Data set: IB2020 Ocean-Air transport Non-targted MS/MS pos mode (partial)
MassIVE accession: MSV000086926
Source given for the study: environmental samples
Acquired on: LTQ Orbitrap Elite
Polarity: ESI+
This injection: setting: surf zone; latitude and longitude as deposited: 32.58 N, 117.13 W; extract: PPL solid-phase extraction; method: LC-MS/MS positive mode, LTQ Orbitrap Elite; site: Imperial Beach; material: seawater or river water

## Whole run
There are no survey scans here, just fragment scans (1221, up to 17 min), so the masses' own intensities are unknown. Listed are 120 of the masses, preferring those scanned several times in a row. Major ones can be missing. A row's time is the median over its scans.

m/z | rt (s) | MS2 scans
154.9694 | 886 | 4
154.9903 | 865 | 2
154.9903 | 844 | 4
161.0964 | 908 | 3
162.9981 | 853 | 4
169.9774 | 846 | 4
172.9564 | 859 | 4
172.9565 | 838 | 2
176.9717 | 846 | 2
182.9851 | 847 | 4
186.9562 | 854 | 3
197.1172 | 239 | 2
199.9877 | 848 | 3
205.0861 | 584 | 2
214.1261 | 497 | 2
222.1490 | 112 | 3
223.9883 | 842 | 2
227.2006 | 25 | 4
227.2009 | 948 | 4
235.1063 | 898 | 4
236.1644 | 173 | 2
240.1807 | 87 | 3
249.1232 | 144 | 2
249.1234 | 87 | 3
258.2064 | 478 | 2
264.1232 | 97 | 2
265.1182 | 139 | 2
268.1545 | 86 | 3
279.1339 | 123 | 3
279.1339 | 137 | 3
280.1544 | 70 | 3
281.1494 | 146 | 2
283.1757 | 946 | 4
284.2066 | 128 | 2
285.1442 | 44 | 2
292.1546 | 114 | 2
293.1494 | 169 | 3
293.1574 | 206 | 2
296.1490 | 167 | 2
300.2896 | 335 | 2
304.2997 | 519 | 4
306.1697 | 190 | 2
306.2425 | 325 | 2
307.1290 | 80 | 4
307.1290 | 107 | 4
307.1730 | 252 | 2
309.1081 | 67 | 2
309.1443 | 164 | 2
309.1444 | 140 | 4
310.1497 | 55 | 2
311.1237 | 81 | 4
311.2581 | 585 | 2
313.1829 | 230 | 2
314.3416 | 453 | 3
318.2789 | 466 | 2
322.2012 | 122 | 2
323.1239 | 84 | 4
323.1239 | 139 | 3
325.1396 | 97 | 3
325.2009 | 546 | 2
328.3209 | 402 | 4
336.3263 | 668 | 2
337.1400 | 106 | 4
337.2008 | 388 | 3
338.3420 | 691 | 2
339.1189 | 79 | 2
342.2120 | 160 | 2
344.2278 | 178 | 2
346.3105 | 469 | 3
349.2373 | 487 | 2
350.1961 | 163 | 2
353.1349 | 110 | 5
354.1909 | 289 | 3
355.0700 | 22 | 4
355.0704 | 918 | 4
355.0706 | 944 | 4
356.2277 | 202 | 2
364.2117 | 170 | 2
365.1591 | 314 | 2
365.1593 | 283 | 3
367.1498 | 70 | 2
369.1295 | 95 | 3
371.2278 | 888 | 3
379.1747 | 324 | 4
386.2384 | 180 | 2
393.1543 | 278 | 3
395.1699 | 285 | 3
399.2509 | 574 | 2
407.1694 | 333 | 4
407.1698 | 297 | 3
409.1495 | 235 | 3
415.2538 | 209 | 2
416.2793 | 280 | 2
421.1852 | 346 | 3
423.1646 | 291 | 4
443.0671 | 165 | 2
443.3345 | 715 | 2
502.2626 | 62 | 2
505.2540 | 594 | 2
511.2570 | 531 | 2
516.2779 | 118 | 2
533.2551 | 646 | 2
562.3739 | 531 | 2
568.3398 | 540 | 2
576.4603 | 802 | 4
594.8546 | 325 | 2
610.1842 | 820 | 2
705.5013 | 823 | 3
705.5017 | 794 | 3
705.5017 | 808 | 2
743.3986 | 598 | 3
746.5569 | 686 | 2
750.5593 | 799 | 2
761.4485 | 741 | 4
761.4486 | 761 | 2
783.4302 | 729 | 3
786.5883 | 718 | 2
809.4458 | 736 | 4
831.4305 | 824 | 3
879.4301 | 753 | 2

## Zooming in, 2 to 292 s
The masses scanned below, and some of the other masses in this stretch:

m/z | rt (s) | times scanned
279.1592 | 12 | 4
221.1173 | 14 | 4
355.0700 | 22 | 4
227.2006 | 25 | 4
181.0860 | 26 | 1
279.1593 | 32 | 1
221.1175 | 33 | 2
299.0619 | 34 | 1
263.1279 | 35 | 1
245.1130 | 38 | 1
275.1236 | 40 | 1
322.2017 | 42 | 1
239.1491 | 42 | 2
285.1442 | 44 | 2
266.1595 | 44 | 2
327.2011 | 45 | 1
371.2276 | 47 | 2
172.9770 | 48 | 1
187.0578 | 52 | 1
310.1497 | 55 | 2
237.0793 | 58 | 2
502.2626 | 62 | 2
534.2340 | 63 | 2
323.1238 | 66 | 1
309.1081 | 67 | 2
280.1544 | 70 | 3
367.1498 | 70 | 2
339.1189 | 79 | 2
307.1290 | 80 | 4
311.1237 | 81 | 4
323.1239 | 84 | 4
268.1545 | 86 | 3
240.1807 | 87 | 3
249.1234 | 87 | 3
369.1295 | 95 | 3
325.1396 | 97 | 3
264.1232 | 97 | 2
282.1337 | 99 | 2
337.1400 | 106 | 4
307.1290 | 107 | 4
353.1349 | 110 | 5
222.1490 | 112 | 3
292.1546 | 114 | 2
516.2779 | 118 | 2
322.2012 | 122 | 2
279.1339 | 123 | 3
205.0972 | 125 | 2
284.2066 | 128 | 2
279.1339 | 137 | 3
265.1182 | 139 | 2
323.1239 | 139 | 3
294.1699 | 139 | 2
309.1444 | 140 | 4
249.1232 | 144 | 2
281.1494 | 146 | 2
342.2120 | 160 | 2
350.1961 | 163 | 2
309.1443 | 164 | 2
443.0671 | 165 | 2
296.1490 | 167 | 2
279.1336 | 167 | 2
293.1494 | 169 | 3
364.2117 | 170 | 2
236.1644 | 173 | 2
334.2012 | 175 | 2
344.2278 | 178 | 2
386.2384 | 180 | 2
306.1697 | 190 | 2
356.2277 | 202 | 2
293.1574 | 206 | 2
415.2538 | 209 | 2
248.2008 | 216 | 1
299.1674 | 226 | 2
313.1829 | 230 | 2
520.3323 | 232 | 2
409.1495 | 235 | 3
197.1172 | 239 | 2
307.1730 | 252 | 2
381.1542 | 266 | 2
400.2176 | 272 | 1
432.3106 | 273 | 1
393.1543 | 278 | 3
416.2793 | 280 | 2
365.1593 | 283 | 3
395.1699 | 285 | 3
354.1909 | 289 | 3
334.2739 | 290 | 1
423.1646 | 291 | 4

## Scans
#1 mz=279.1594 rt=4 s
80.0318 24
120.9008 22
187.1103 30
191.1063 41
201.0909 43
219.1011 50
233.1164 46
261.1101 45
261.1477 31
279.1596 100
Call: Ion formula C16H23O4+; adduct and structure open.
Fragment ions:
  279.1596 C16H23O4+ precursor
  261.1477 C16H21O3+ loss of H2O
  233.1164 C14H17O3+ loss of C2H6O
  219.1011 C13H15O3+ loss of C3H8O
  201.0909 C13H13O2+
  191.1063 C12H15O2+ loss of C4H8O2
  187.1103 C13H15O+ loss of C3H8O3

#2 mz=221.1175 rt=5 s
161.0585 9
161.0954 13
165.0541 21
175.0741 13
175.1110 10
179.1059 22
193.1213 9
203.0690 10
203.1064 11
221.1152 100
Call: Ion formula C13H17O3+; adduct and structure open.
Fragment ions:
  221.1152 C13H17O3+ precursor
  203.1064 C13H15O2+ loss of H2O
  193.1213 C12H17O2+ loss of CO
  179.1059 C11H15O2+ loss of C2H2O
  175.1110 C12H15O+ loss of CH2O2
  175.0741 C11H11O2+ loss of C2H6O
  165.0541 C9H9O3+ loss of C4H8
  161.0954 C11H13O+ loss of C2H4O2
  161.0585 C10H9O2+ loss of C3H8O

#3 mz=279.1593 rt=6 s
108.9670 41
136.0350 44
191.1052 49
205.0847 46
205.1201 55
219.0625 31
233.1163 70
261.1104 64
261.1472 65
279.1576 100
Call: Likely formula C16H22O4 ([M+H]+, ion C16H23O4+).

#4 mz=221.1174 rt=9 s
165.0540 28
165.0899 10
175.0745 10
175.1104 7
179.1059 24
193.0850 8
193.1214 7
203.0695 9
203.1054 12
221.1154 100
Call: Ion formula C13H17O3+; adduct and structure open.
Fragment ions:
  221.1154 C13H17O3+ precursor
  203.1054 C13H15O2+ loss of H2O
  193.1214 C12H17O2+ loss of CO
  193.0850 C11H13O3+ loss of C2H4
  179.1059 C11H15O2+ loss of C2H2O
  175.1104 C12H15O+ loss of CH2O2
  175.0745 C11H11O2+ loss of C2H6O
  165.0899 C10H13O2+ loss of C3H4O
  165.0540 C9H9O3+ loss of C4H8

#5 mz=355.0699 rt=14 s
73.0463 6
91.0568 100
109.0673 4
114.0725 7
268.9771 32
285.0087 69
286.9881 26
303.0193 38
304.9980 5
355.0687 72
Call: Likely siloxane background ion. This scan alone may not settle the call.

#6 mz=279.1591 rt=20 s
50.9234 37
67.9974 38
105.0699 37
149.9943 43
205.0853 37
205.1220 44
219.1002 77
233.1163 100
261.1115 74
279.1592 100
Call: Ion formula C16H23O4+; adduct and structure open.
Fragment ions:
  279.1592 C16H23O4+ precursor
  233.1163 C14H17O3+ loss of C2H6O
  219.1002 C13H15O3+ loss of C3H8O
  205.1220 C13H17O2+ loss of C3H6O2
  205.0853 C12H13O3+ loss of C4H10O
  105.0699 C8H9+
Ranked candidates for C16H22O4 [M+H]+:
  ethyl 5-(4-methoxy-3,5-dimethylphenyl)-5-oxopentanoate, CCOC(=O)CCCC(=O)c1cc(C)c(OC)c(C)c1 20%
  COc1c2c(c(CC(C)O)c3c1OC(C)C3)OC(C)C2 17%
  ethyl 7-(4-methoxyphenyl)-7-oxoheptanoate, CCOC(=O)CCCCCC(=O)c1ccc(OC)cc1 3%
  not listed 60%

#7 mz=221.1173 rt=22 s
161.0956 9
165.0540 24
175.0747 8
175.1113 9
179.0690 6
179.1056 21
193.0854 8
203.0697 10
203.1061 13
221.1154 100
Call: Ion formula C13H17O3+; adduct and structure open.
Fragment ions:
  221.1154 C13H17O3+ precursor
  203.1061 C13H15O2+ loss of H2O
  193.0854 C11H13O3+ loss of C2H4
  179.1056 C11H15O2+ loss of C2H2O
  179.0690 C10H11O3+ loss of C3H6
  175.1113 C12H15O+ loss of CH2O2
  175.0747 C11H11O2+ loss of C2H6O
  165.0540 C9H9O3+ loss of C4H8
  161.0956 C11H13O+ loss of C2H4O2

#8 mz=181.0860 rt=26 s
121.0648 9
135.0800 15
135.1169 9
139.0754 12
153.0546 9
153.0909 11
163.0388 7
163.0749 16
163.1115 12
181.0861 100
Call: Likely formula C10H12O3 ([M+H]+, ion C10H13O3+).
Fragment ions:
  181.0861 C10H13O3+ precursor
  163.0749 C10H11O2+ loss of H2O
  153.0909 C9H13O2+ loss of CO
  153.0546 C8H9O3+ loss of C2H4
  139.0754 C8H11O2+ loss of C2H2O
  135.0800 C9H11O+ loss of CH2O2
  121.0648 C8H9O+ loss of C2H4O2
Ranked candidates for C10H12O3 [M+H]+:
  COc1ccc(CCC(=O)O)cc1 11%
  not listed 89%

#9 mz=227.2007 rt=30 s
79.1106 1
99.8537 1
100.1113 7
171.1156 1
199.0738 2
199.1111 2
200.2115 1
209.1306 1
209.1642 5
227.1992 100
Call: Unknown.

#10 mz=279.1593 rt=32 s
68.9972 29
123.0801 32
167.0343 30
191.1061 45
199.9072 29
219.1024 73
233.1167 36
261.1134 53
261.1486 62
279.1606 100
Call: Best ion formula, uncertain: C16H23O4+.

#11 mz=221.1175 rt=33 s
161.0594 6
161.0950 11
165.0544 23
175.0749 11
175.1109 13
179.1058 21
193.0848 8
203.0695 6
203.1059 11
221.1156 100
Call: Ion formula C13H17O3+; adduct and structure open.
Fragment ions:
  221.1156 C13H17O3+ precursor
  203.1059 C13H15O2+ loss of H2O
  193.0848 C11H13O3+ loss of C2H4
  179.1058 C11H15O2+ loss of C2H2O
  175.1109 C12H15O+ loss of CH2O2
  175.0749 C11H11O2+ loss of C2H6O
  165.0544 C9H9O3+ loss of C4H8
  161.0950 C11H13O+ loss of C2H4O2
  161.0594 C10H9O2+ loss of C3H8O

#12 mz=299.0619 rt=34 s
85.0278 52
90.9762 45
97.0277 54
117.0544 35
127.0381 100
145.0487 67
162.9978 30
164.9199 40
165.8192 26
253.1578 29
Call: Likely inorganic or metal-containing ion. This scan alone may not settle the call.

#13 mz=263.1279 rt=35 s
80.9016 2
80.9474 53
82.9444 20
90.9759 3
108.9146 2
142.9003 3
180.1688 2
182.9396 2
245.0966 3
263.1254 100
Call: Ion formula C15H19O4+; adduct and structure open. This scan alone may not settle the call.

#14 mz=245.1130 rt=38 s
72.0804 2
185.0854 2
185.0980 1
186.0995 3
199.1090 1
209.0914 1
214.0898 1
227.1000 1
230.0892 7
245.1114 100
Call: [M+H]+ of C10H16N2O5, probably Palythine, COC1=C(NCC(=O)O)CC(O)(CO)CC1=N. Class: Carboxylic acids and derivatives.
Fragment ions:
  245.1114 C10H17N2O5+ precursor
  230.0892 C9H14N2O5+•
  209.0914 C10H13N2O3+ loss of 2 H2O
  72.0804 C4H10N+
Ranked candidates for C10H16N2O5 [M+H]+:
  Palythine, COC1=C(NCC(=O)O)CC(O)(CO)CC1=N 74%
  not listed 26%

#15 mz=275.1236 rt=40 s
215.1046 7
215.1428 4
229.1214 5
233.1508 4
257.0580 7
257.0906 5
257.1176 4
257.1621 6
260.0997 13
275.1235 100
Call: Best ion formula, uncertain: C11H19N2O6+. This spectrum alone may not be enough to confirm it.

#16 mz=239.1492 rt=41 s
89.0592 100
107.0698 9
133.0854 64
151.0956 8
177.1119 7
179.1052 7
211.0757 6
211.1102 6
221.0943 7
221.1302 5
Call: Tentative formulas, best first: C10H23O6+, score 0.64. The first would be C10H22O6 as [M+H]+. Under C10H23O6+: fragment formulas: 177.1119 C8H17O4+, 151.0956 C6H15O4+, 133.0854 C6H13O3+, 107.0698 C4H11O3+, 89.0592 C4H9O2+.

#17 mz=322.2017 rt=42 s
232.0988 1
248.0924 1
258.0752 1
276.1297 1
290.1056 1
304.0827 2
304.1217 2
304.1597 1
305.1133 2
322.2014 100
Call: Best ion formula, uncertain: C18H28NO4+. This scan alone may not settle the call.

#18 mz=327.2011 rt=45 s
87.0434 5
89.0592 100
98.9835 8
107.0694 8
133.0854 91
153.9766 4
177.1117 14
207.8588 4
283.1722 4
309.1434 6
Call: [M+H]+ of C14H30O8; probably heptaethylene glycol, OCCOCCOCCOCCOCCOCCOCCO or a near isomer.
Fragment ions:
  177.1117 C8H17O4+
  133.0854 C6H13O3+
  107.0694 C4H11O3+
  89.0592 C4H9O2+
  87.0434 C4H7O2+
Ranked candidates for C14H30O8 [M+H]+:
  heptaethylene glycol, OCCOCCOCCOCCOCCOCCOCCO 42%
  not listed 58%

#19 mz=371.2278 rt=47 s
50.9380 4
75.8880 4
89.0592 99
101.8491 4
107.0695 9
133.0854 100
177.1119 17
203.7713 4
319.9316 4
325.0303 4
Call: Octaethylene glycol, OCCOCCOCCOCCOCCOCCOCCOCCO or a close isomer (C16H34O9, [M+H]+). Class: Organooxygen compounds.
Fragment ions:
  177.1119 C8H17O4+
  133.0854 C6H13O3+
  107.0695 C4H11O3+
  89.0592 C4H9O2+
Ranked candidates for C16H34O9 [M+H]+:
  Octaethylene glycol, OCCOCCOCCOCCOCCOCCOCCOCCO 46%
  not listed 54%

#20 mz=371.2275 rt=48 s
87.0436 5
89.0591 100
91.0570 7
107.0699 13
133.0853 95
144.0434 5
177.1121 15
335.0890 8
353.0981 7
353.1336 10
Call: Tentatively Octaethylene glycol, OCCOCCOCCOCCOCCOCCOCCOCCO (C16H34O9, [M+H]+). This scan alone may not settle the call.
Fragment ions:
  177.1121 C8H17O4+
  133.0853 C6H13O3+
  107.0699 C4H11O3+
  89.0591 C4H9O2+
  87.0436 C4H7O2+
Ranked candidates for C16H34O9 [M+H]+:
  Octaethylene glycol, OCCOCCOCCOCCOCCOCCOCCOCCO 70%
  not listed 30%

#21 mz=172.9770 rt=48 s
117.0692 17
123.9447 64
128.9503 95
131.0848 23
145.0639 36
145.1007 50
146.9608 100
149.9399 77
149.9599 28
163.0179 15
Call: Likely iron adduct ion: FeC5H6N2Na+.

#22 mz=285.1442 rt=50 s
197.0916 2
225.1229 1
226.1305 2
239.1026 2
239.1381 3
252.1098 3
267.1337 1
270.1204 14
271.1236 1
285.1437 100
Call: [M+H]+ of C13H20N2O5, probably Palythene, CC=CNC1=C(OC)C(=NCC(=O)O)CC(O)(CO)C1. Class: Carboxylic acids and derivatives.
Fragment ions:
  285.1437 C13H21N2O5+ precursor
  270.1204 C12H18N2O5+•
  267.1337 C13H19N2O4+ loss of H2O
  252.1098 C12H16N2O4+•
  239.1381 C12H19N2O3+ loss of CH2O2
  239.1026 C11H15N2O4+ loss of C2H6O
  226.1305 C11H18N2O3+•
  225.1229 C11H17N2O3+ (*N=C1CC(O)(CO)CC(NC=CC)=C1OC)
  197.0916 C9H13N2O3+ loss of C4H8O2
Ranked candidates for C13H20N2O5 [M+H]+:
  Palythene, CC=CNC1=C(OC)C(=NCC(=O)O)CC(O)(CO)C1 74%
  not listed 26%

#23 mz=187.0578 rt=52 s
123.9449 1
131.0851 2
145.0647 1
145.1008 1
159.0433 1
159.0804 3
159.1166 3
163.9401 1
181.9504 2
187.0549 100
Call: Likely inorganic or metal-containing ion. This scan alone may not settle the call.

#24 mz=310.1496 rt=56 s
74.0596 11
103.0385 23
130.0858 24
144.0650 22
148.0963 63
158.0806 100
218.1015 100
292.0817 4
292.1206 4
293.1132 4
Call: Likely formula C12H23NO8 ([M+H]+, ion C12H24NO8+).
Fragment ions:
  218.1015 C9H16NO5+ loss of C3H8O3
  158.0806 C7H12NO3+
  148.0963 C6H14NO3+
  144.0650 C6H10NO3+
  130.0858 C6H12NO2+
  103.0385 C4H7O3+
  74.0596 C3H8NO+
Ranked candidates for C12H23NO8 [M+H]+:
  COC1OC(CC2(CO)NCC(O)C2O)C(O)C(O)C1O 7%
  COC1OC(CN2CC(O)C(O)C2CO)C(O)C(O)C1O 5%
  not listed 88%

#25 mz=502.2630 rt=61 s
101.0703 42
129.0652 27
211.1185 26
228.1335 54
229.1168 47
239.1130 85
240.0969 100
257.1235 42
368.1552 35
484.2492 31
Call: Likely formula C20H35N7O8 ([M+H]+, ion C20H36N7O8+). Class: Polypeptides.
Fragment ions:
  484.2492 C20H34N7O7+ loss of H2O
  368.1552 C15H22N5O6+
  257.1235 C10H17N4O4+
  240.0969 C10H14N3O4+
  239.1130 C10H15N4O3+
  229.1168 C10H17N2O4+
  228.1335 C10H18N3O3+
  211.1185 C9H15N4O2+
  129.0652 C5H9N2O2+
  101.0703 C4H9N2O+
Ranked candidates for C20H35N7O8 [M+H]+:
  CC(C)C(NC(=O)C(CCC(N)=O)NC(=O)C(CCC(N)=O)NC(=O)C(N)CCC(N)=O)C(=O)O (in silico) 17%
  not listed 83%

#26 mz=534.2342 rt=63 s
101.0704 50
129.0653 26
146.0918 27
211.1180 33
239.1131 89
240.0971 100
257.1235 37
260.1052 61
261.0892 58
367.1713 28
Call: Likely formula C20H35N7O8S ([M+H]+, ion C20H36N7O8S+). Class: Polypeptides.
Fragment ions:
  367.1713 C15H23N6O5+
  257.1235 C10H17N4O4+
  240.0971 C10H14N3O4+
  239.1131 C10H15N4O3+
  211.1180 C9H15N4O2+
  146.0918 C5H12N3O2+
  129.0653 C5H9N2O2+
  101.0704 C4H9N2O+
Ranked candidates for C20H35N7O8S [M+H]+:
  CSCCC(NC(=O)C(CCC(N)=O)NC(=O)C(CCC(N)=O)NC(=O)C(N)CCC(N)=O)C(=O)O (in silico) 19%
  not listed 81%

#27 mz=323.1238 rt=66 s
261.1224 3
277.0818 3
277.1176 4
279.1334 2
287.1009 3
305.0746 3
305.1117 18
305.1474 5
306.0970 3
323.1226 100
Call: Ion formula C15H19N2O6+; adduct and structure open.
Fragment ions:
  323.1226 C15H19N2O6+ precursor
  306.0970 C15H16NO6+ loss of NH3
  305.1117 C15H17N2O5+ loss of H2O
  287.1009 C15H15N2O4+ loss of 2 H2O
  279.1334 C14H19N2O4+ loss of CO2
  277.1176 C14H17N2O4+ loss of CH2O2
  261.1224 C14H17N2O3+ loss of CH2O3

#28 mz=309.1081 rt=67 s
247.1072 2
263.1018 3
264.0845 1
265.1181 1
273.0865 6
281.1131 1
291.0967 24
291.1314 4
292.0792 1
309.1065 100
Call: Ion formula C14H17N2O6+; adduct and structure open.
Fragment ions:
  309.1065 C14H17N2O6+ precursor
  291.0967 C14H15N2O5+ loss of H2O
  281.1131 C13H17N2O5+ loss of CO
  273.0865 C14H13N2O4+ loss of 2 H2O
  263.1018 C13H15N2O4+ loss of CH2O2
  247.1072 C13H15N2O3+ loss of CH2O3
Ranked candidates:
  Indicaxanthin, O=C([O-])C1=CC(=CC=[N+]2CCCC2C(=O)O)CC(C(=O)O)N1 as [M+H]+ 21%
  O=C(O)C1=NC(C(=O)O)CC(C=CNC(CCCO)C(=O)O)=C1 as [M+H-H2O]+ 4%
  not listed 75%

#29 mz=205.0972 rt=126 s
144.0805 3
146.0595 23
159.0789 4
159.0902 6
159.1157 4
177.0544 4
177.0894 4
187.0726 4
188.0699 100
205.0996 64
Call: Mass differences fit NH3 to 188.0699. Tentative formulas, best first: C11H13N2O2+, score 0.96. The first would be C11H12N2O2 as [M+H]+. Under C11H13N2O2+: fragments: 188.0699 C11H10NO2+, 159.0902 C10H11N2+, 146.0595 C9H8NO+. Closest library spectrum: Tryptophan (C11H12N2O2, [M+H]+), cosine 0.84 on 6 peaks; too weak to name it.

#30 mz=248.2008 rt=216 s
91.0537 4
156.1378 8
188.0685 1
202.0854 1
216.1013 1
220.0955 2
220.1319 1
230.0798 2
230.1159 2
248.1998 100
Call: Best ion formula, uncertain: C16H26NO+. This ion alone may not settle the call.
Fragment ions:
  248.1998 C16H26NO+ precursor
  156.1378 C9H18NO+ loss of C7H8
  91.0537 C7H7+

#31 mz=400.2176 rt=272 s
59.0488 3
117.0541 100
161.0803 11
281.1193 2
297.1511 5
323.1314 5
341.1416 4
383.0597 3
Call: Likely formula C16H30O10 ([M+NH4]+, ion C16H34NO10+). Class: Carboxylic acids and derivatives.
Fragment ions:
  341.1416 C13H25O10+ loss of C3H9N
  323.1314 C13H23O9+
  161.0803 C7H13O4+
  117.0541 C5H9O3+
Ranked candidates for C16H30O10 [M+NH4]+:
  COC(=O)COCCOCCOCCOCCOCCOCC(=O)OC 48%
  O=C(O)CCOCCOCCOCCOCCOCCOCCC(=O)O 19%
  not listed 33%

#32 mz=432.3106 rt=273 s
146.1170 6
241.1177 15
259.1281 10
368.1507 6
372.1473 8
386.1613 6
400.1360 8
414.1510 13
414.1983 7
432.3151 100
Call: Low-mass fragments fit 146.1170 C7H16NO2+.

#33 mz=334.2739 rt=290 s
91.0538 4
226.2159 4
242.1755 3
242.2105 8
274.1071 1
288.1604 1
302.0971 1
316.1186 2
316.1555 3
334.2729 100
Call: Likely formula C21H35NO2 ([M+H]+, ion C21H36NO2+).
Fragment ions:
  334.2729 C21H36NO2+ precursor
  242.2105 C14H28NO2+ loss of C7H8
  226.2159 C14H28NO+
  91.0538 C7H7+
Ranked candidates:
  benzyl-(2-decoxy-2-oxoethyl)-dimethylazanium, CCCCCCCCCCOC(=O)C[N+](C)(C)Cc1ccccc1 as [M]+ 6%
  1-heptyl-2,5-dimethyl-4-phenylmethoxypiperidin-3-ol, CCCCCCCN1CC(C)C(OCc2ccccc2)C(O)C1C as [M+H]+ 6%
  1-heptyl-2,5-dimethyl-3-phenylmethoxypiperidin-4-ol, CCCCCCCN1CC(C)C(O)C(OCc2ccccc2)C1C as [M+H]+ 5%
  not listed 83%

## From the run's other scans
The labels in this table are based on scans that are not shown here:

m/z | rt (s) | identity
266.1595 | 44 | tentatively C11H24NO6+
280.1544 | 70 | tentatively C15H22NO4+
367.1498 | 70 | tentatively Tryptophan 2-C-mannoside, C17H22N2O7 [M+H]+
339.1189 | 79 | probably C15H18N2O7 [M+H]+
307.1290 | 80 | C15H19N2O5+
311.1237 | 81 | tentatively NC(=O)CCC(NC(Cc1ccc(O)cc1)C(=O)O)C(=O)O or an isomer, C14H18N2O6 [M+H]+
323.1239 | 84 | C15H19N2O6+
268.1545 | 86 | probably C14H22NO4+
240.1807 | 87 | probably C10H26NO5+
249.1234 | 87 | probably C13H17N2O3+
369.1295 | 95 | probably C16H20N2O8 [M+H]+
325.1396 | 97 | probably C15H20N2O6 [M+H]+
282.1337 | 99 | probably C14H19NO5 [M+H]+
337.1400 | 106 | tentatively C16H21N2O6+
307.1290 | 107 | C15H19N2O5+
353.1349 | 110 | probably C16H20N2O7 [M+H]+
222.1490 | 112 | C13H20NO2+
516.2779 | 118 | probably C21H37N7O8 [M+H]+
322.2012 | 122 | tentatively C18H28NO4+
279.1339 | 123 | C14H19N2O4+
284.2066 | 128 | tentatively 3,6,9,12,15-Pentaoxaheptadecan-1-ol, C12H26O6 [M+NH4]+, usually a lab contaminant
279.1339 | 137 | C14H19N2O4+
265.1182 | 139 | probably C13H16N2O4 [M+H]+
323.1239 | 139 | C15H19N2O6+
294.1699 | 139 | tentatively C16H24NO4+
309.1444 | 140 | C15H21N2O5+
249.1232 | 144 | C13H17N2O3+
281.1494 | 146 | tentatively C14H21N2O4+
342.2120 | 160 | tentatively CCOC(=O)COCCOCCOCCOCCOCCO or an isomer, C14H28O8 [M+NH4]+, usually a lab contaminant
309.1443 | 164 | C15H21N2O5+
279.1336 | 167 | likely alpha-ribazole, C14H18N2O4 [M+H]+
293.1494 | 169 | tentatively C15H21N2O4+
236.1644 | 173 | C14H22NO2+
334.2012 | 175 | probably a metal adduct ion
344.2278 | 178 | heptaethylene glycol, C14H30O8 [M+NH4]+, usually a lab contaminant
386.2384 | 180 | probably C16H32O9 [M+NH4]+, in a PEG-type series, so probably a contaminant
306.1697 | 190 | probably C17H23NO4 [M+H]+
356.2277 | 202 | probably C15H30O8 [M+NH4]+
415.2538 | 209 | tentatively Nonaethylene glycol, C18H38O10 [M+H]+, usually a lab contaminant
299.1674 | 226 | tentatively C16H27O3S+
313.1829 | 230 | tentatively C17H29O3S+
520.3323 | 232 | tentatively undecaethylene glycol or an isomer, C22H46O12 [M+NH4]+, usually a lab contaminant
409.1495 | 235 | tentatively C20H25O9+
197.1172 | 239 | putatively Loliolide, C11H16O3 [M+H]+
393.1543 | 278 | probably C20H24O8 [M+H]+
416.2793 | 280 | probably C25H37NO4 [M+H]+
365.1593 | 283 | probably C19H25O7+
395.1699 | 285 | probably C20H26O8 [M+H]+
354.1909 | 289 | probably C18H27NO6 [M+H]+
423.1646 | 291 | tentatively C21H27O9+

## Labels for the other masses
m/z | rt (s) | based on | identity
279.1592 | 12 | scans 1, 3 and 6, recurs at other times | probably C16H22O4 [M+H]+ (perhaps background, or a peak's tail)
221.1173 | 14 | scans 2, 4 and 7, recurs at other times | C13H17O3+ (perhaps background, or a peak's tail)
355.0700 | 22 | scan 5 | probably a siloxane background ion
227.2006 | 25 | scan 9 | unknown
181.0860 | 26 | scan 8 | probably C10H12O3 [M+H]+
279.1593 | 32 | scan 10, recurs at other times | tentatively C16H23O4+ (perhaps background, or a peak's tail)
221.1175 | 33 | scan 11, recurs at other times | C13H17O3+ (perhaps background, or a peak's tail)
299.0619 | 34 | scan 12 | probably an inorganic or metal-containing ion
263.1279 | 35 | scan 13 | probably C15H19O4+
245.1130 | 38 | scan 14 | likely Palythine, C10H16N2O5 [M+H]+
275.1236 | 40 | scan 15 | tentatively C11H19N2O6+
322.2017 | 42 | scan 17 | tentatively C18H28NO4+
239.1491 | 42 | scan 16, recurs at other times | unknown (perhaps background, or a peak's tail)
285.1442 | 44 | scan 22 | likely Palythene, C13H20N2O5 [M+H]+
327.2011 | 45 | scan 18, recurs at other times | likely heptaethylene glycol or an isomer, C14H30O8 [M+H]+, usually a lab contaminant (perhaps background, or a peak's tail)
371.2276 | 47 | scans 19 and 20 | Octaethylene glycol or an isomer, C16H34O9 [M+H]+, usually a lab contaminant
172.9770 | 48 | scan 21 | probably an iron adduct ion
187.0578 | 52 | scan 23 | probably an inorganic or metal-containing ion
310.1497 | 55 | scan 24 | probably C12H23NO8 [M+H]+
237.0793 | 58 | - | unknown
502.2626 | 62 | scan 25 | probably C20H35N7O8 [M+H]+
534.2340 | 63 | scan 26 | probably C20H35N7O8S [M+H]+
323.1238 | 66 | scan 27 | C15H19N2O6+
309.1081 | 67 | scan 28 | C14H17N2O6+
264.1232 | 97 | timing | probably [M+H-H2O]+ of the molecule that gives 282.1337 (C14H19NO5)
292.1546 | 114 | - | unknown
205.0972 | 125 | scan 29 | unknown
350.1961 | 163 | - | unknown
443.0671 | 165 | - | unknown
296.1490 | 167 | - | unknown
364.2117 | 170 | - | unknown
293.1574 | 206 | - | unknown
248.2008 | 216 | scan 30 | tentatively C16H26NO+
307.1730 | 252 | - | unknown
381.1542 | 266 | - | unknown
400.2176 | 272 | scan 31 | probably C16H30O10 [M+NH4]+
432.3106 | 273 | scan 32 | unknown
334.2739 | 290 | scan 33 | probably C21H35NO2 [M+H]+

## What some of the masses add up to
- At 99 s, 2 masses probably come from one molecule, C14H19NO5: 282.1337 [M+H]+ and 264.1232 [M+H-H2O]+.